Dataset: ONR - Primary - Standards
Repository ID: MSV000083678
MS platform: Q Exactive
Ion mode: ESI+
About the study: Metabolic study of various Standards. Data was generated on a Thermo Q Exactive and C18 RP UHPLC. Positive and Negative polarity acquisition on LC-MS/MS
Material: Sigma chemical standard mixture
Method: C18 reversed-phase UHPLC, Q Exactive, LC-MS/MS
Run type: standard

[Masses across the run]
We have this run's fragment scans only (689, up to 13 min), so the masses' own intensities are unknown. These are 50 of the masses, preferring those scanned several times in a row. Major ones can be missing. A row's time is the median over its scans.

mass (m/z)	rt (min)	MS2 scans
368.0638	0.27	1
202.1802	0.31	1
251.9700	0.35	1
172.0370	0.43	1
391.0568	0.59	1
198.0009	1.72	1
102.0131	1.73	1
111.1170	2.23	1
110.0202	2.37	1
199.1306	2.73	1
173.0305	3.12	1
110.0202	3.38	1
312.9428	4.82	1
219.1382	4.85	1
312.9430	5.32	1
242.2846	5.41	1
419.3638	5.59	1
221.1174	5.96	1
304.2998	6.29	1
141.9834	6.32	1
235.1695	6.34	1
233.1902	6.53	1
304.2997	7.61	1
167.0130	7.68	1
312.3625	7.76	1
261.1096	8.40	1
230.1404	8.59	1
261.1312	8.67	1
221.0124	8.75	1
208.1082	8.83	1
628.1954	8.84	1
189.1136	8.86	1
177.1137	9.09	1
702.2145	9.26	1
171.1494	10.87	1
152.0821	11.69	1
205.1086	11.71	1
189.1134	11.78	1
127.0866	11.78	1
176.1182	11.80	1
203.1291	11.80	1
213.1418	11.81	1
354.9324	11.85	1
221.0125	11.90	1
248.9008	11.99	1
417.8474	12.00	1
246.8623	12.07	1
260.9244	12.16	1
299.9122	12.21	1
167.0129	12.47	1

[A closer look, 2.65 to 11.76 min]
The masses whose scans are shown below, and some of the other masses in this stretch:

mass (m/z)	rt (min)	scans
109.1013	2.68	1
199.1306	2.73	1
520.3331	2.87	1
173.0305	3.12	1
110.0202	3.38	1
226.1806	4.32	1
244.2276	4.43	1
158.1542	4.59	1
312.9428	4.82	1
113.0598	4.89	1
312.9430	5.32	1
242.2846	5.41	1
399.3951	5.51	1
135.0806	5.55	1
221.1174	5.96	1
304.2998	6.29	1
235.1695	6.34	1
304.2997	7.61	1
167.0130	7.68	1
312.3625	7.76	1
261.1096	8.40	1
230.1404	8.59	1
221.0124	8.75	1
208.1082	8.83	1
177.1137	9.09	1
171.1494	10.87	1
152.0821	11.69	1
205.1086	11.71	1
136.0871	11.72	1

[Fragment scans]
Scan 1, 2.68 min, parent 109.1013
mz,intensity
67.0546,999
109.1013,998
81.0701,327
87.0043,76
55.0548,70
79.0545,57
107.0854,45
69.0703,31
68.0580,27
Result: Composition C8H13+; not identified further.
Fragment ions: m/z 55.0548 C4H7+ (loss of C4H6) | m/z 67.0546 C5H7+ (loss of C3H6) | m/z 79.0545 C6H7+ (loss of C2H6) | m/z 81.0701 C6H9+ (loss of C2H4) | m/z 109.1013 C8H13+ (precursor)

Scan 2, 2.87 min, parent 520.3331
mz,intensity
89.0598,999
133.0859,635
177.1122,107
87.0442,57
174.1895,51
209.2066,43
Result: Best structure, with high confidence: undecaethylene glycol, OCCOCCOCCOCCOCCOCCOCCOCCOCCOCCOCCO (C22H46O12, [M+NH4]+).
Structure candidates for C22H46O12 [M+NH4]+, most likely first: undecaethylene glycol, OCCOCCOCCOCCOCCOCCOCCOCCOCCOCCOCCO (0.96) | not listed (0.04)
Fragment ions: m/z 87.0442 C4H7O2+ | m/z 89.0598 C4H9O2+ | m/z 133.0859 C6H13O3+ | m/z 177.1122 C8H17O4+

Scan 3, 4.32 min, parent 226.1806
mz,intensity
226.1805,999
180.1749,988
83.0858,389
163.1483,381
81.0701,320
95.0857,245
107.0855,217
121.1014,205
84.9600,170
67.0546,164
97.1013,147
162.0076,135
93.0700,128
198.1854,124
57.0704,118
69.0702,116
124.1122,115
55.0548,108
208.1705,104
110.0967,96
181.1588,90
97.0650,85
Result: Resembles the [M+H-H2O]+ spectrum of FA 13:1;O2 (m/z 227.1642); the precursor differs by +HN -O. (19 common, 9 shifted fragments) That gives C13H24NO2+. Suggests O replaced by NH (such as acid to amide). Treat the relationship as a lead only.
Fragment ions: m/z 55.0548 C4H7+ | m/z 57.0704 C4H9+ | m/z 67.0546 C5H7+ | m/z 69.0702 C5H9+ | m/z 81.0701 C6H9+ | m/z 83.0858 C6H11+ | m/z 93.0700 C7H9+ | m/z 95.0857 C7H11+ | m/z 97.0650 C6H9O+ | m/z 97.1013 C7H13+ | m/z 107.0855 C8H11+ | m/z 110.0967 C7H12N+ | m/z 121.1014 C9H13+ | m/z 124.1122 C8H14N+ | m/z 163.1483 C12H19+ (loss of CH5NO2) | m/z 180.1749 C12H22N+ (loss of CH2O2) | m/z 181.1588 C12H21O+ (loss of CH3NO) | m/z 226.1805 C13H24NO2+ (precursor)

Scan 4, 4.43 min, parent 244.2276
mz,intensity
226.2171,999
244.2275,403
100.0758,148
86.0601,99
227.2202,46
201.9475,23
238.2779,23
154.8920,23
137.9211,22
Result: C14H30NO2+; most likely C14H29NO2 as [M+H]+. No structure assigned.
Fragment ions: m/z 86.0601 C4H8NO+ | m/z 100.0758 C5H10NO+ | m/z 226.2171 C14H28NO+ (loss of H2O) | m/z 244.2275 C14H30NO2+ (precursor)

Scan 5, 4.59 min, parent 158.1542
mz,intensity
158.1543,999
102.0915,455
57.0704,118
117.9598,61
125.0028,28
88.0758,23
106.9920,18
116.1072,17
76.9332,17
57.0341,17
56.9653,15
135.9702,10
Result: C9H20NO+; most likely C9H19NO as [M+H]+. No structure assigned.
Fragment ions: m/z 57.0704 C4H9+ | m/z 88.0758 C4H10NO+ (loss of C5H10) | m/z 102.0915 C5H12NO+ (loss of C4H8) | m/z 158.1543 C9H20NO+ (precursor)

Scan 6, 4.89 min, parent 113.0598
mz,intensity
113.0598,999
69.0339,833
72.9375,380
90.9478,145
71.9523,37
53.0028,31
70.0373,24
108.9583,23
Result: Likely (Hydroxyethyl)methacrylate, C=C(C)C(=O)OCCO (C6H10O3, [M+H-H2O]+).
Structure candidates for C6H10O3 [M+H-H2O]+, most likely first: (Hydroxyethyl)methacrylate, C=C(C)C(=O)OCCO (0.70) | not listed (0.30)
Fragment ions: m/z 69.0339 C4H5O+ (loss of C2H4O) | m/z 113.0598 C6H9O2+ (precursor)

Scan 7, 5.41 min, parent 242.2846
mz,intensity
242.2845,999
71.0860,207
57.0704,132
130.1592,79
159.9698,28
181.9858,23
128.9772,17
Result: Composition C16H36N+; not identified further. Class: Organonitrogen compounds.
Fragment ions: m/z 57.0704 C4H9+ | m/z 71.0860 C5H11+ | m/z 130.1592 C8H20N+ | m/z 242.2845 C16H36N+ (precursor)

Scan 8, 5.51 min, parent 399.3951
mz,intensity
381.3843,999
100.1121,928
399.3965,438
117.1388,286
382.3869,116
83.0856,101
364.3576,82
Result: C24H51N2O2+; most likely C24H50N2O2 as [M+H]+. No structure assigned.
Fragment ions: m/z 83.0856 C6H11+ | m/z 100.1121 C6H14N+ | m/z 117.1388 C6H17N2+ | m/z 364.3576 C24H46NO+ (loss of H2O + NH3) | m/z 381.3843 C24H49N2O+ (loss of H2O) | m/z 399.3965 C24H51N2O2+ (precursor)

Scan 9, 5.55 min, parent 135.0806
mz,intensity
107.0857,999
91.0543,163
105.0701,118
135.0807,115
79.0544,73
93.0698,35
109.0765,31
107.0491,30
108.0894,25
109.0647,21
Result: Composition C9H11O+; not identified further.
Fragment ions: m/z 79.0544 C6H7+ (loss of C3H4O) | m/z 91.0543 C7H7+ (loss of C2H4O) | m/z 105.0701 C8H9+ (loss of CH2O) | m/z 107.0857 C8H11+ (loss of CO) | m/z 135.0807 C9H11O+ (precursor)

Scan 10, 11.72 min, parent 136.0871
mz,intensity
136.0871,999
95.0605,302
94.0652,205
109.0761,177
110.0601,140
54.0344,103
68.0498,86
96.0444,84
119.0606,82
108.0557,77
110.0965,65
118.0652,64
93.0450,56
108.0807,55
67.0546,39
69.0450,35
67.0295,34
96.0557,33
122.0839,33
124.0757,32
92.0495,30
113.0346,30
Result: Composition C7H10N3+; not identified further. This scan alone may not settle the call.
Fragment ions: m/z 54.0344 C3H4N+ (loss of C4H6N2) | m/z 67.0295 C3H3N2+ (loss of C4H7N) | m/z 67.0546 C5H7+ (loss of C2H3N3) | m/z 68.0498 C4H6N+ (loss of C3H4N2) | m/z 69.0450 C3H5N2+ (loss of C4H5N) | m/z 92.0495 C6H6N+ (loss of CH4N2) | m/z 93.0450 C5H5N2+ (loss of C2H5N) | m/z 94.0652 C6H8N+ (loss of CH2N2) | m/z 95.0605 C5H7N2+ (loss of C2H3N) | m/z 96.0557 C4H6N3+ (loss of C3H4) | m/z 108.0557 C5H6N3+ (loss of C2H4) | m/z 109.0761 C6H9N2+ (loss of HCN) | m/z 119.0606 C7H7N2+ (loss of NH3) | m/z 136.0871 C7H10N3+ (precursor)

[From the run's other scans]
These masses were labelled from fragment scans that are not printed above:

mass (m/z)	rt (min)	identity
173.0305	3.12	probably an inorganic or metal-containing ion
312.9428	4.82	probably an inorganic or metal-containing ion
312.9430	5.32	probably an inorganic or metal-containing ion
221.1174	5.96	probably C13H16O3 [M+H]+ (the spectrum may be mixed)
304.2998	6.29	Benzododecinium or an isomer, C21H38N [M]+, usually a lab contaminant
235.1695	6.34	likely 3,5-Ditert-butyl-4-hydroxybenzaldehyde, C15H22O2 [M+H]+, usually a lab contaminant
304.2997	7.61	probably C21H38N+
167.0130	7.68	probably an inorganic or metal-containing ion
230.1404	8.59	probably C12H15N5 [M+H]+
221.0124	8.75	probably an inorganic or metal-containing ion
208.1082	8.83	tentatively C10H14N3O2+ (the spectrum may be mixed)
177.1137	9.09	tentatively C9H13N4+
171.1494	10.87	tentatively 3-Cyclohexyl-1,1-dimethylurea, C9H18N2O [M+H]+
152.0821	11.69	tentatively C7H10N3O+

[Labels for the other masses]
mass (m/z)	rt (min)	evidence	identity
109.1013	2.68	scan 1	C8H13+
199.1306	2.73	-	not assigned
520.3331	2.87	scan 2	undecaethylene glycol, C22H46O12 [M+NH4]+, usually a lab contaminant
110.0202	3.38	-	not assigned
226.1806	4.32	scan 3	C13H24NO2+
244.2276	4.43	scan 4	probably C14H29NO2 [M+H]+
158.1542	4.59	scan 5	probably C9H19NO [M+H]+
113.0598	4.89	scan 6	likely (Hydroxyethyl)methacrylate, C6H10O3 [M+H-H2O]+, usually a lab contaminant
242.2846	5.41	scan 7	C16H36N+
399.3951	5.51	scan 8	probably C24H50N2O2 [M+H]+
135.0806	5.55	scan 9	C9H11O+
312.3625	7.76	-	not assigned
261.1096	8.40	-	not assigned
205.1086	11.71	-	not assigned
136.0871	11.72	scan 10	probably C7H10N3+